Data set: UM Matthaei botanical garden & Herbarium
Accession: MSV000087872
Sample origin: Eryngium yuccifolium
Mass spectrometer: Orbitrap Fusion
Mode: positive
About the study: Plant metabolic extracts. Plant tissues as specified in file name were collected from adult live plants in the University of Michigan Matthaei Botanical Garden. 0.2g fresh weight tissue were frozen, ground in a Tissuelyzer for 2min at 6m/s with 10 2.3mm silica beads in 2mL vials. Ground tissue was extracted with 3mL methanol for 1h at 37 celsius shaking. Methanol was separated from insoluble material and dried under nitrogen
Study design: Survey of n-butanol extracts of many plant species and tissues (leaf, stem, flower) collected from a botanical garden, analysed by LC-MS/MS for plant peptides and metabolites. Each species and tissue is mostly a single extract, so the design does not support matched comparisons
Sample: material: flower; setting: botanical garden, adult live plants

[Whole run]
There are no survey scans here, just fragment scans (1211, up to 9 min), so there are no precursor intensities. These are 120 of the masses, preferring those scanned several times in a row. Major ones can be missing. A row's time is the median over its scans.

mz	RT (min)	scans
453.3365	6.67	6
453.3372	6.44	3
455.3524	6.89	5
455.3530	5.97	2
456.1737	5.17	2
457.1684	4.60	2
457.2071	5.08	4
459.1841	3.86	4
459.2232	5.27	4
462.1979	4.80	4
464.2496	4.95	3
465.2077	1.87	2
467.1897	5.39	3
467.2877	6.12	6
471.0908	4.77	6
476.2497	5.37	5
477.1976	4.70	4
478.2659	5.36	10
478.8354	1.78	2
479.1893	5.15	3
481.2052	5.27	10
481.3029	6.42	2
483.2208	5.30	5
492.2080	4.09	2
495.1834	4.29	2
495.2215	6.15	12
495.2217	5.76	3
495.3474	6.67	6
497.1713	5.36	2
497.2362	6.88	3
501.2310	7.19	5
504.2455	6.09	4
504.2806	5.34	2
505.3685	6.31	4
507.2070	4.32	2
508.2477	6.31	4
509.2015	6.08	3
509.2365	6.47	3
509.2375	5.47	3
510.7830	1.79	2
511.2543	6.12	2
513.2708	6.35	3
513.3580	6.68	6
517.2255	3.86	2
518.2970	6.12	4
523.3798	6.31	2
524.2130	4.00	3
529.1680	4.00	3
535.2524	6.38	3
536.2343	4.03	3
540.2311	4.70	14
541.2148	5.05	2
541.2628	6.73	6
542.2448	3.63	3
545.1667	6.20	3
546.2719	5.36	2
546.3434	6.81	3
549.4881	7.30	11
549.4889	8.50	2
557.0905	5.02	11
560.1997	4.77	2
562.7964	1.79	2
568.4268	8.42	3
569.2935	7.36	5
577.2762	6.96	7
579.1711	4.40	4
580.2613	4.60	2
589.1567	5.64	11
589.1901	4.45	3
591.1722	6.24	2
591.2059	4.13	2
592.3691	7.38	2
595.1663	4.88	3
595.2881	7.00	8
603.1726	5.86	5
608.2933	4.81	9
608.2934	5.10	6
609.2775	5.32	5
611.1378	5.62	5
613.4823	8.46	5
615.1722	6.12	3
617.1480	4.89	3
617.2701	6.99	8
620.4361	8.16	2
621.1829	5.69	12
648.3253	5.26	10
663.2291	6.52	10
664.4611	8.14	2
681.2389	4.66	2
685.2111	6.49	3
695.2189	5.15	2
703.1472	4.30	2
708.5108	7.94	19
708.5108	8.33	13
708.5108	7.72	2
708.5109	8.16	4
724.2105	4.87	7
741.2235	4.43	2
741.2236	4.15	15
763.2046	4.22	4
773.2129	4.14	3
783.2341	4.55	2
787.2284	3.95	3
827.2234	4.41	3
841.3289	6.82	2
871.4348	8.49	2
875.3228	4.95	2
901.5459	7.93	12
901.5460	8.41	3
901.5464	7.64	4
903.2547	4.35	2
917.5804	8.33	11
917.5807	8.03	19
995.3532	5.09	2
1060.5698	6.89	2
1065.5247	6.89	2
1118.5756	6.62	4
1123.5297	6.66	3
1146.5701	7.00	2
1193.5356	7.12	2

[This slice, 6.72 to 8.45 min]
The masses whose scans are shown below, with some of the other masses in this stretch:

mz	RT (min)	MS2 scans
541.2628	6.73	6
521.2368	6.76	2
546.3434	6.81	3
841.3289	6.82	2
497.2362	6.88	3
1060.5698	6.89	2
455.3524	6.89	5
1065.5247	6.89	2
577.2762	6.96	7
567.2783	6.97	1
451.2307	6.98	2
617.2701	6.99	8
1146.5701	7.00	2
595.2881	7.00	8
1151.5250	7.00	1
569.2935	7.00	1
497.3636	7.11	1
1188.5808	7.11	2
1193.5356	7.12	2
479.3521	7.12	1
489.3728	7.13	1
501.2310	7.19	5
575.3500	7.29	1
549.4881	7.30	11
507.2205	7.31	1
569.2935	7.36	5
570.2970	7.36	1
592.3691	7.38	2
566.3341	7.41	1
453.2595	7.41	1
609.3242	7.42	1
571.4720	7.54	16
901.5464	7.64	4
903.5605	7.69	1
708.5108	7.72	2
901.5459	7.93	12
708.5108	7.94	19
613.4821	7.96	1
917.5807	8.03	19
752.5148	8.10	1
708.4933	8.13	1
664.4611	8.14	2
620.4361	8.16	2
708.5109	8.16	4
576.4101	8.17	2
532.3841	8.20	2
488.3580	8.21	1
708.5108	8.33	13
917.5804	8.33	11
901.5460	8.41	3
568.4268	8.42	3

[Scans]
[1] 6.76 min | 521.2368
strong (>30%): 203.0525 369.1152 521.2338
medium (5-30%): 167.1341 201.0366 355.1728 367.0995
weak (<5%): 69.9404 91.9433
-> Candidate ion formulas, none certain: C25H38NaO10+, score 0.22. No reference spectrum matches.

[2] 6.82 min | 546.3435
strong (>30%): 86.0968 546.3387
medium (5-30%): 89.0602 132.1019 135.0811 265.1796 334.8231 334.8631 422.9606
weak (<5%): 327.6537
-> Tentative composition C31H48NO7+. Confidence 0.68.
Peak assignments:
m/z 546.3387 C31H48NO7+ precursor
m/z 265.1796 C16H25O3+
m/z 135.0811 C9H11O+
m/z 132.1019 C6H14NO2+
m/z 86.0968 C5H12N+

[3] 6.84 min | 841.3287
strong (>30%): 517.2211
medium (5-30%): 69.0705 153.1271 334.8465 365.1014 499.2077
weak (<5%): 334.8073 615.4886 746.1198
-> Precursor loses C12H20O10 to 517.2211. Small ions: 69.0705 C5H9+. Formula: undetermined. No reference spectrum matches.

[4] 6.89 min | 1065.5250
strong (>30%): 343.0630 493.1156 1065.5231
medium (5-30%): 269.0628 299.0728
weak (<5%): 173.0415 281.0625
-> Ion C52H82NaO21+, likely [M+Na]+ of C52H82O21; structure open. Confidence 0.96.
Peak assignments:
m/z 1065.5231 C52H82NaO21+ precursor
m/z 343.0630 C12H16NaO10+
m/z 299.0728 C11H16NaO8+
m/z 281.0625 C11H14NaO7+
m/z 269.0628 C10H14NaO7+
m/z 173.0415 C5H10NaO5+
Structure candidates for C52H82O21 [M+Na]+, most likely first:
CC=C(C)C(=O)OC1CC(C)(C)CC2C3=CCC4C5(C)CCC(OC6OC(C(=O)O)C(O)C(OC7OCC(O)C(O)C7O)C6OC6OC(CO)C(O)C(O)C6O)C(C)(C)C5CCC4(C)C3(C)C(O)C(O)C12CO: 14%
something else: 86%

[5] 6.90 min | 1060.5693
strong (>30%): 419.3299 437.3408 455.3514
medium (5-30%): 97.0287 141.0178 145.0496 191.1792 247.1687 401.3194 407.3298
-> Comes out with scan 4, and the two masses fit one molecule, C52H82O21, as [M+Na]+ there and [M+NH4]+ here. Tentatively CC=C(C)C(=O)OC1CC(C)(C)CC2C3=CCC4C5(C)CCC(OC6OC(C(=O)O)C(O)C(OC7OCC(O)C(O)C7O)C6OC6OC(CO)C(O)C(O)C6O)C(C)(C)C5CCC4(C)C3(C)C(O)C(O)C12CO or a related isomer (C52H82O21, [M+NH4]+). Confidence 0.52.
Peak assignments:
m/z 455.3514 C30H47O3+
m/z 437.3408 C30H45O2+
m/z 419.3299 C30H43O+
m/z 407.3298 C29H43O+
m/z 401.3194 C30H41+
m/z 247.1687 C16H23O2+
m/z 191.1792 C14H23+
m/z 145.0496 C6H9O4+
m/z 141.0178 C6H5O4+
m/z 97.0287 C5H5O2+

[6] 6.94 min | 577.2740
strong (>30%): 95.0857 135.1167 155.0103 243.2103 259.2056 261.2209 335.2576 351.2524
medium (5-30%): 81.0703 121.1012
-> Tentative composition C27H46O11P+. This scan alone may not settle the call. Confidence 0.77.
Peak assignments:
m/z 351.2524 C21H35O4+
m/z 335.2576 C21H35O3+
m/z 261.2209 C18H29O+
m/z 259.2056 C18H27O+
m/z 243.2103 C18H27+
m/z 155.0103 C3H8O5P+
m/z 135.1167 C10H15+
m/z 121.1012 C9H13+
m/z 95.0857 C7H11+
m/z 81.0703 C6H9+

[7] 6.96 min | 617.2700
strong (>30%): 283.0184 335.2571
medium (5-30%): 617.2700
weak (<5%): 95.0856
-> A weak lead: LPI 18:3, C27H47O12P, [M+Na]+. This scan alone may not settle the call. Confidence 0.61.
Peak assignments:
m/z 617.2700 C27H47NaO12P+ precursor
m/z 283.0184 C6H13NaO9P+

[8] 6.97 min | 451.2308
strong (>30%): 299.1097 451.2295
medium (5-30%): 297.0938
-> Tentative composition C22H36NaO8+. Confidence 0.83.
Peak assignments:
m/z 451.2295 C22H36NaO8+ precursor
m/z 299.1097 C12H20NaO7+
m/z 297.0938 C12H18NaO7+

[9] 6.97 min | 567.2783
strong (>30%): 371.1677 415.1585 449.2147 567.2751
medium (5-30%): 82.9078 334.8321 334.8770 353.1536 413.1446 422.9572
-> Ion C27H44NaO11+, likely [M+Na]+ of C27H44O11; structure open. This scan alone may not settle the call. Confidence 0.92.
Peak assignments:
m/z 567.2751 C27H44NaO11+ precursor
m/z 449.2147 C22H34NaO8+
m/z 413.1446 C19H25O10+
m/z 371.1677 C16H28NaO8+

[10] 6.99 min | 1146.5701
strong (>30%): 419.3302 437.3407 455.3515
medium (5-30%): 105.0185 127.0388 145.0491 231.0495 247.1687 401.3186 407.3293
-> Ion C55H88NO24+, likely [M+NH4]+ of C55H84O24; structure open. Confidence 0.82.
Peak assignments:
m/z 455.3515 C30H47O3+
m/z 437.3407 C30H45O2+
m/z 419.3302 C30H43O+
m/z 407.3293 C29H43O+
m/z 401.3186 C30H41+
m/z 247.1687 C16H23O2+
m/z 231.0495 C9H11O7+
m/z 145.0491 C6H9O4+
m/z 127.0388 C6H7O3+
m/z 105.0185 C3H5O4+

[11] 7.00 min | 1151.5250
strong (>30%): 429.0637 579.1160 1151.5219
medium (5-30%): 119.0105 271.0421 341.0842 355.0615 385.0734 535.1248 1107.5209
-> Elutes with scan 10, and the two masses fit one molecule, C55H84O24, as [M+NH4]+ there and [M+Na]+ here. That would make the ion C55H84NaO24+.

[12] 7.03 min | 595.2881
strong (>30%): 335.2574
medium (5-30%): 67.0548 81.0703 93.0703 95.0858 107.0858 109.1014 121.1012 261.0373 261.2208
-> Comes out with scan 7, and together they fit one molecule, C27H47O12P, as [M+Na]+ there and [M+H]+ here. Likely the lipid LPI 18:3 (C27H47O12P, [M+H]+). Confidence 0.72.
Peak assignments:
m/z 335.2574 C21H35O3+
m/z 261.2208 C18H29O+
m/z 261.0373 C6H14O9P+
m/z 121.1012 C9H13+
m/z 109.1014 C8H13+
m/z 107.0858 C8H11+
m/z 95.0858 C7H11+
m/z 93.0703 C7H9+
m/z 81.0703 C6H9+
m/z 67.0548 C5H7+

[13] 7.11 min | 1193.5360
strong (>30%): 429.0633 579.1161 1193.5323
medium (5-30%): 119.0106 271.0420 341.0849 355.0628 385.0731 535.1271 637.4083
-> Ion formula C57H86NaO25+; adduct and structure open. This ion alone may not settle the call. Some main peaks are unassigned, so the spectrum may be mixed.

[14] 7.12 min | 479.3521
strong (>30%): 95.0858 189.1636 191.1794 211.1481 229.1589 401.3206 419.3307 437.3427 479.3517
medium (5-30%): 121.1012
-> Ion formula C32H47O3+; adduct and structure open. Confidence 1.00.
Peak assignments:
m/z 479.3517 C32H47O3+ precursor
m/z 437.3427 C30H45O2+ (loss of C2H2O)
m/z 419.3307 C30H43O+ (loss of C2H4O2)
m/z 401.3206 C30H41+ (loss of C2H6O3)
m/z 229.1589 C16H21O+
m/z 211.1481 C16H19+
m/z 191.1794 C14H23+
m/z 189.1636 C14H21+
m/z 121.1012 C9H13+
m/z 95.0858 C7H11+

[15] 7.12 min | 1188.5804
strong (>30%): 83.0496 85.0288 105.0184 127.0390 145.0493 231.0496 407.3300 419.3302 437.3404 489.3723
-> Ion C57H90NO25+, likely [M+NH4]+ of C57H86O25; structure open. Confidence 0.94. Likely class: Prenol lipids.
Peak assignments:
m/z 489.3723 C34H49O2+
m/z 437.3404 C30H45O2+
m/z 419.3302 C30H43O+
m/z 407.3300 C29H43O+
m/z 231.0496 C9H11O7+
m/z 145.0493 C6H9O4+
m/z 127.0390 C6H7O3+
m/z 105.0184 C3H5O4+
m/z 85.0288 C4H5O2+
m/z 83.0496 C5H7O+

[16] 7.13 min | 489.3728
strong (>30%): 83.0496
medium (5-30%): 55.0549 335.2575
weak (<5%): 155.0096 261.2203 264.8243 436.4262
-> Small ions: 83.0496 C5H7O+, 55.0549 C4H7+. Formula: undetermined. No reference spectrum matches.

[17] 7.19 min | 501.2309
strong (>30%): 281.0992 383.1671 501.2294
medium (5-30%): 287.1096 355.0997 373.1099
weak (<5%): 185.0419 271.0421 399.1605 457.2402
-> Candidate ion formulas, none certain: C22H38NaO11+, score 0.55. The first would be C22H38O11 as [M+Na]+. If C22H38NaO11+: fragment formulas: 383.1671 C17H28NaO8+, 373.1099 C14H22NaO10+, 355.0997 C14H20NaO9+, 287.1096 C11H20NaO7+, 281.0992 C12H18NaO6+, 271.0421 C9H12NaO8+. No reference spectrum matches.

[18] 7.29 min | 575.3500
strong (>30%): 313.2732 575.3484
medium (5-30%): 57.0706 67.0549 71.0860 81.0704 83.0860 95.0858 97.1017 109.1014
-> Small ions: 109.1014 C8H13+, 97.1017 C7H13+, 95.0858 C7H11+, 83.0860 C6H11+, 81.0704 C6H9+, 71.0860 C5H11+, 67.0549 C5H7+, 57.0706 C4H9+. Candidate ion formulas, none certain: C35H47N2O5+, score 0.11. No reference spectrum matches.

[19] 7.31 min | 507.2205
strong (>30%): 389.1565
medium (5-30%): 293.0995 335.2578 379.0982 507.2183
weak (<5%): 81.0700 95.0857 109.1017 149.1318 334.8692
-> Tentative composition C24H36NaO10+. Confidence 0.70.
Peak assignments:
m/z 507.2183 C24H36NaO10+ precursor
m/z 389.1565 C19H26NaO7+
m/z 335.2578 C21H35O3+
m/z 293.0995 C13H18NaO6+
m/z 95.0857 C7H11+
m/z 81.0700 C6H9+

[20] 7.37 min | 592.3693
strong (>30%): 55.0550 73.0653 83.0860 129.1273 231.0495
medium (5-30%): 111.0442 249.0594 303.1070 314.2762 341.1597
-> Tentative composition C29H54NO11+. Confidence 0.65.
Peak assignments:
m/z 303.1070 C13H19O8+
m/z 249.0594 C9H13O8+
m/z 231.0495 C9H11O7+
m/z 129.1273 C8H17O+
m/z 111.0442 C6H7O2+
m/z 83.0860 C6H11+
m/z 73.0653 C4H9O+
m/z 55.0550 C4H7+

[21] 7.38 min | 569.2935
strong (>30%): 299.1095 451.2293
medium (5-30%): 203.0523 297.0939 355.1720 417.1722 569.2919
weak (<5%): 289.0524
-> Candidate ion formulas, none certain: C27H46NaO11+, score 0.52; C33H45O6S+, score 0.30. The first would be C27H46O11 as [M+Na]+. If C27H46NaO11+: assigned ions: 451.2293 C22H36NaO8+, 417.1722 C17H30NaO10+, 355.1720 C16H28NaO7+, 299.1095 C12H20NaO7+, 297.0939 C12H18NaO7+, 289.0524 C9H14NaO9+, 203.0523 C6H12NaO6+. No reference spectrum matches.

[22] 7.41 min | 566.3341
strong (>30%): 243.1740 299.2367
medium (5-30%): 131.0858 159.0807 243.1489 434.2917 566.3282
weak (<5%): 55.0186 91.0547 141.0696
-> Precursor loses C5H8O4 to 434.2917. Small ions: 131.0858 C10H11+. Candidate ion formulas, none certain: C30H48NO9+, score 0.30; C27H52NO9S+, score 0.09. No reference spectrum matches.

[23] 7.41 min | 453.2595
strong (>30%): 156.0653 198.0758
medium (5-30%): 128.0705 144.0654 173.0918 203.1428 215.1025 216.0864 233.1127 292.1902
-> Tentative composition C23H37N2O7+. Confidence 0.84.
Peak assignments:
m/z 292.1902 C17H26NO3+
m/z 233.1127 C9H17N2O5+
m/z 216.0864 C9H14NO5+
m/z 215.1025 C9H15N2O4+
m/z 203.1428 C14H19O+
m/z 198.0758 C9H12NO4+
m/z 173.0918 C7H13N2O3+
m/z 156.0653 C7H10NO3+
m/z 144.0654 C6H10NO3+
m/z 128.0705 C6H10NO2+

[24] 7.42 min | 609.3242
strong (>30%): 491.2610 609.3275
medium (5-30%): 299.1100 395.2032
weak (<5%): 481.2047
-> Tentative composition C30H50NaO11+. This ion alone may not settle the call. Confidence 0.82.
Peak assignments:
m/z 609.3275 C30H50NaO11+ precursor
m/z 491.2610 C25H40NaO8+
m/z 395.2032 C19H32NaO7+
m/z 299.1100 C12H20NaO7+

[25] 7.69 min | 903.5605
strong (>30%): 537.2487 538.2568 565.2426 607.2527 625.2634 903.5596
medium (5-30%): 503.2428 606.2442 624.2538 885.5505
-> Tentatively C=Cc1c(C)c2cc3nc(c4c5nc(cc6[nH]c(cc1[nH]2)c(C)c6CC)C(C)=C5C(=O)OC4(O)C(=O)OC)C(CCC(=O)OCC=C(C)CCCC(C)CCCC(C)CCCC(C)C)C3C or a related isomer (C55H74N4O7, [M+H]+). Confidence 0.62.
Peak assignments:
m/z 903.5596 C55H75N4O7+ precursor
m/z 885.5505 C55H73N4O6+ (loss of H2O)
m/z 625.2634 C35H37N4O7+
m/z 607.2527 C35H35N4O6+
m/z 565.2426 C33H33N4O5+
m/z 537.2487 C32H33N4O4+

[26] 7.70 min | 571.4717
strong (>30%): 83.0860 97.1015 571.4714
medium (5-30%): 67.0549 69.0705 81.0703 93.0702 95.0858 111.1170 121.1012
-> Tentative composition C37H63O4+.
Peak assignments:
m/z 571.4714 C37H63O4+ precursor
m/z 121.1012 C9H13+
m/z 111.1170 C8H15+
m/z 97.1015 C7H13+
m/z 95.0858 C7H11+
m/z 93.0702 C7H9+
m/z 83.0860 C6H11+
m/z 81.0703 C6H9+
m/z 69.0705 C5H9+
m/z 67.0549 C5H7+

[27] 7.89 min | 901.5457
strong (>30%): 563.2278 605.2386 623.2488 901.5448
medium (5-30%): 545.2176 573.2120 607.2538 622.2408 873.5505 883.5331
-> Tentative composition C55H73N4O7+. Confidence 0.64.
Peak assignments:
m/z 901.5448 C55H73N4O7+ precursor
m/z 883.5331 C55H71N4O6+ (loss of H2O)
m/z 873.5505 C54H73N4O6+ (loss of CO)
m/z 623.2488 C35H35N4O7+
m/z 622.2408 C35H34N4O7+•
m/z 607.2538 C35H35N4O6+
m/z 605.2386 C35H33N4O6+
m/z 573.2120 C34H29N4O5+
m/z 563.2278 C33H31N4O5+
m/z 545.2176 C33H29N4O4+
Structure candidates for C55H72N4O7 [M+H]+, most likely first:
C=CC1=C(C)C2=NC1=CC1=NC(=C(CC)C1=CO)C=c1[nH]c3c(c1C)C(=O)C(O)(C(=O)OC)C=3C1=NC(=C2)C(C)C1CCC(=O)OCC=C(C)CCCC(C)CCCC(C)CCCC(C)C: 50%
something else: 50%

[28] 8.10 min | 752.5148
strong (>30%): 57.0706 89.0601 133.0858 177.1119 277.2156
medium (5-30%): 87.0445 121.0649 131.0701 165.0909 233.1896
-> [M+NH4]+ of C38H70O13, probably CC(C)(C)CC(C)(C)c1ccc(OCCOCCOCCOCCOCCOCCOCCOCCOCCOCCOCCOCCO)cc1. Confidence 0.73.
Peak assignments:
m/z 277.2156 C18H29O2+ (piece *CCOCCOc1ccc(C(C)(C)CC(C)(C)C)cc1)
m/z 233.1896 C16H25O+ (piece *CCOc1ccc(C(C)(C)CC(C)(C)C)cc1)
m/z 177.1119 C8H17O4+ (piece *CCOCCOCCOCCO)
m/z 165.0909 C10H13O2+
m/z 133.0858 C6H13O3+ (piece *CCOCCOCCO)
m/z 131.0701 C6H11O3+
m/z 121.0649 C8H9O+
m/z 89.0601 C4H9O2+ (piece *CCOCCO)
m/z 87.0445 C4H7O2+
m/z 57.0706 C4H9+ (piece *C(C)(C)C)
Structure candidates for C38H70O13 [M+NH4]+, most likely first:
CC(C)(C)CC(C)(C)c1ccc(OCCOCCOCCOCCOCCOCCOCCOCCOCCOCCOCCOCCO)cc1: 73%
CCCCCCCCc1ccc(OCCOCCOCCOCCOCCOCCOCCOCCOCCOCCOCCOCCO)cc1: 4%
something else: 23%

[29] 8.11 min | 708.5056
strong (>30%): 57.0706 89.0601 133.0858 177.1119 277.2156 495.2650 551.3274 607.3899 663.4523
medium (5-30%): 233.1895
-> Small ions: 89.0601 C4H9O2+, 57.0706 C4H9+. Possible markers: 89.0601 (polyethylene glycol unit). Formula: undetermined. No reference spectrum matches.

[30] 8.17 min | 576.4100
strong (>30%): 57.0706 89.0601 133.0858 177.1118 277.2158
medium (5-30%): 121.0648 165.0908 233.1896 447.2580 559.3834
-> [M+NH4]+ of C30H54O9; best candidate, uncertain: Anapoe-X-114, CC(C)(C)CC(C)(C)c1ccc(OCCOCCOCCOCCOCCOCCOCCOCCO)cc1. Confidence 0.54.
Peak assignments:
m/z 559.3834 C30H55O9+ (loss of NH3)
m/z 447.2580 C22H39O9+
m/z 277.2158 C18H29O2+
m/z 233.1896 C16H25O+
m/z 177.1118 C8H17O4+
m/z 165.0908 C10H13O2+
m/z 133.0858 C6H13O3+
m/z 121.0648 C8H9O+
m/z 89.0601 C4H9O2+
m/z 57.0706 C4H9+
Structure candidates for C30H54O9 [M+NH4]+, most likely first:
Anapoe-X-114, CC(C)(C)CC(C)(C)c1ccc(OCCOCCOCCOCCOCCOCCOCCOCCO)cc1: 54%
CCCCCCCCc1ccc(OCCOCCOCCOCCOCCOCCOCCOCCO)cc1: 11%
something else: 35%

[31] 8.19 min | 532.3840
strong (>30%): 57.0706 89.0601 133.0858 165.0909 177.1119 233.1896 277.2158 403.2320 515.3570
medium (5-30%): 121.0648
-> [M+NH4]+ of C28H50O8, probably CC(C)(C)CC(C)(C)c1ccc(OCCOCCOCCOCCOCCOCCOCCO)cc1. Confidence 0.79.
Peak assignments:
m/z 515.3570 C28H51O8+ (loss of NH3)
m/z 403.2320 C20H35O8+ (piece *c1ccc(OCCOCCOCCOCCOCCOCCOCCO)cc1)
m/z 277.2158 C18H29O2+ (piece *CCOCCOc1ccc(C(C)(C)CC(C)(C)C)cc1)
m/z 233.1896 C16H25O+ (piece *CCOc1ccc(C(C)(C)CC(C)(C)C)cc1)
m/z 165.0909 C10H13O2+
m/z 121.0648 C8H9O+
m/z 57.0706 C4H9+ (piece *C(C)(C)C)
Structure candidates for C28H50O8 [M+NH4]+, most likely first:
CC(C)(C)CC(C)(C)c1ccc(OCCOCCOCCOCCOCCOCCOCCO)cc1: 79%
something else: 21%

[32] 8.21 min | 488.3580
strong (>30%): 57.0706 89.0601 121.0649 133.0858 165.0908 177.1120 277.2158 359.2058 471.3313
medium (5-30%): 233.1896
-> [M+NH4]+ of C26H46O7, probably CC(C)(C)CC(C)(C)c1ccc(OCCOCCOCCOCCOCCOCCO)cc1. Confidence 0.78.
Peak assignments:
m/z 471.3313 C26H47O7+ (loss of NH3)
m/z 359.2058 C18H31O7+ (piece *c1ccc(OCCOCCOCCOCCOCCOCCO)cc1)
m/z 233.1896 C16H25O+ (piece *CCOc1ccc(C(C)(C)CC(C)(C)C)cc1)
m/z 165.0908 C10H13O2+
m/z 121.0649 C8H9O+
m/z 57.0706 C4H9+ (piece *C(C)(C)C)
Structure candidates for C26H46O7 [M+NH4]+, most likely first:
CC(C)(C)CC(C)(C)c1ccc(OCCOCCOCCOCCOCCOCCO)cc1: 78%
something else: 22%

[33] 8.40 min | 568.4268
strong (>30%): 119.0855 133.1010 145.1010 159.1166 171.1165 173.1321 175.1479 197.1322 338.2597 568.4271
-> Small ions: 173.1321 C13H17+, 171.1165 C13H15+, 159.1166 C12H15+, 145.1010 C11H13+, 133.1010 C10H13+, 119.0855 C9H11+. Candidate ion formulas, none certain: C38H54N3O+, score 0.11. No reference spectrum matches.

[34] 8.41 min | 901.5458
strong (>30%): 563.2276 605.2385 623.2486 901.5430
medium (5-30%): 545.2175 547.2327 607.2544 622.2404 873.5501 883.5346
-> Tentative composition C55H73N4O7+. Confidence 0.64.
Peak assignments:
m/z 901.5430 C55H73N4O7+ precursor
m/z 883.5346 C55H71N4O6+ (loss of H2O)
m/z 873.5501 C54H73N4O6+ (loss of CO)
m/z 623.2486 C35H35N4O7+
m/z 622.2404 C35H34N4O7+•
m/z 607.2544 C35H35N4O6+
m/z 605.2385 C35H33N4O6+
m/z 563.2276 C33H31N4O5+
m/z 547.2327 C33H31N4O4+
m/z 545.2175 C33H29N4O4+
Structure candidates for C55H72N4O7 [M+H]+, most likely first:
C=CC1=C(C)C2=NC1=CC1=NC(=C(CC)C1=CO)C=c1[nH]c3c(c1C)C(=O)C(O)(C(=O)OC)C=3C1=NC(=C2)C(C)C1CCC(=O)OCC=C(C)CCCC(C)CCCC(C)CCCC(C)C: 50%
something else: 50%

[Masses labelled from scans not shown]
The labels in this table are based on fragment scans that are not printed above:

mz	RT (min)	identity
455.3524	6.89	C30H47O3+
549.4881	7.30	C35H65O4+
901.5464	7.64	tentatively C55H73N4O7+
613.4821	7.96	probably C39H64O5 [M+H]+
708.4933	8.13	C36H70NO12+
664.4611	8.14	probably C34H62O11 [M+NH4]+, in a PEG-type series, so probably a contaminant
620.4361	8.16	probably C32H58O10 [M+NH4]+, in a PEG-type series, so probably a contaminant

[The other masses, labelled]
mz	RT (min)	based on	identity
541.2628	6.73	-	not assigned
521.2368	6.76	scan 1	not assigned
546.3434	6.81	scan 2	tentatively C31H48NO7+
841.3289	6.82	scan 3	not assigned
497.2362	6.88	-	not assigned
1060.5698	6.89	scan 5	tentatively CC=C(C)C(=O)OC1CC(C)(C)CC2C3=CCC4C5(C)CCC(OC6OC(C(=O)O)C(O)C(OC7OCC(O)C(O)C7O)C6OC6OC(CO)C(O)C(O)C6O)C(C)(C)C5CCC4(C)C3(C)C(O)C(O)C12CO or an isomer, C52H82O21 [M+NH4]+
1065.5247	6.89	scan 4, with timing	probably [M+Na]+ of the molecule that gives 1060.5698 (C52H82O21)
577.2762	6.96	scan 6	tentatively C27H46O11P+
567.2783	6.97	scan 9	probably C27H44O11 [M+Na]+
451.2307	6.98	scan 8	tentatively C22H36NaO8+
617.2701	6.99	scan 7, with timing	probably [M+Na]+ of the molecule that gives 595.2881 (likely LPI 18:3)
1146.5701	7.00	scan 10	probably C55H84O24 [M+NH4]+
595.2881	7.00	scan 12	likely LPI 18:3, C27H47O12P [M+H]+
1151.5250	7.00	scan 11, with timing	probably [M+Na]+ of the molecule that gives 1146.5701 (C55H84O24)
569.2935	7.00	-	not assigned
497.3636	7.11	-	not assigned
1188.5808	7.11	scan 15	probably C57H86O25 [M+NH4]+
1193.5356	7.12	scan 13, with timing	probably [M+Na]+ of the molecule that gives 1188.5808 (C57H86O25)
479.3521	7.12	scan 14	C32H47O3+
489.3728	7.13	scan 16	not assigned
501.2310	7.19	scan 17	not assigned
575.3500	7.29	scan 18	not assigned
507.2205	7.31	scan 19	tentatively C24H36NaO10+
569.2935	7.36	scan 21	not assigned
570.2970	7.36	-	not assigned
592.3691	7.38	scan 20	tentatively C29H54NO11+
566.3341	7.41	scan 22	not assigned
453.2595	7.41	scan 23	tentatively C23H37N2O7+
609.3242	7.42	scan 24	tentatively C30H50NaO11+
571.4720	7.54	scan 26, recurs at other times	tentatively C37H63O4+ (perhaps background, or a peak's tail)
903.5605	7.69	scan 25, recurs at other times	tentatively C=Cc1c(C)c2cc3nc(c4c5nc(cc6[nH]c(cc1[nH]2)c(C)c6CC)C(C)=C5C(=O)OC4(O)C(=O)OC)C(CCC(=O)OCC=C(C)CCCC(C)CCCC(C)CCCC(C)C)C3C or an isomer, C55H74N4O7 [M+H]+ (perhaps background, or a peak's tail)
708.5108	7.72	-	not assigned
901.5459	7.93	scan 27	tentatively C55H73N4O7+
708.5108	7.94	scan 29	not assigned
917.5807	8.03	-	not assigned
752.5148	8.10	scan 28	likely CC(C)(C)CC(C)(C)c1ccc(OCCOCCOCCOCCOCCOCCOCCOCCOCCOCCOCCOCCO)cc1, C38H70O13 [M+NH4]+, usually a lab contaminant
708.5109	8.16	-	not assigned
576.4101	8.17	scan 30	tentatively Anapoe-X-114, C30H54O9 [M+NH4]+, usually a lab contaminant
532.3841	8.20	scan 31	likely CC(C)(C)CC(C)(C)c1ccc(OCCOCCOCCOCCOCCOCCOCCO)cc1, C28H50O8 [M+NH4]+, usually a lab contaminant
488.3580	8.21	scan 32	likely CC(C)(C)CC(C)(C)c1ccc(OCCOCCOCCOCCOCCOCCO)cc1, C26H46O7 [M+NH4]+, usually a lab contaminant
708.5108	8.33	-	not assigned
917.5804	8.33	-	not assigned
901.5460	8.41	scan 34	tentatively C55H73N4O7+
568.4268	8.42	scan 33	not assigned

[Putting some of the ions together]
- At 6.89 min, 2 masses probably come from one molecule, tentatively CC=C(C)C(=O)OC1CC(C)(C)CC2C3=CCC4C5(C)CCC(OC6OC(C(=O)O)C(O)C(OC7OCC(O)C(O)C7O)C6OC6OC(CO)C(O)C(O)C6O)C(C)(C)C5CCC4(C)C3(C)C(O)C(O)C12CO or an isomer (C52H82O21): 1060.5698 [M+NH4]+ and 1065.5247 [M+Na]+.
- At 7.00 min, 2 masses probably come from one molecule, C55H84O24: 1146.5701 [M+NH4]+ and 1151.5250 [M+Na]+.
- At 7.00 min, 2 masses probably come from one molecule, likely LPI 18:3 (C27H47O12P): 595.2881 [M+H]+ and 617.2701 [M+Na]+.
- At 7.11 min, 2 masses probably come from one molecule, C57H86O25: 1188.5808 [M+NH4]+ and 1193.5356 [M+Na]+.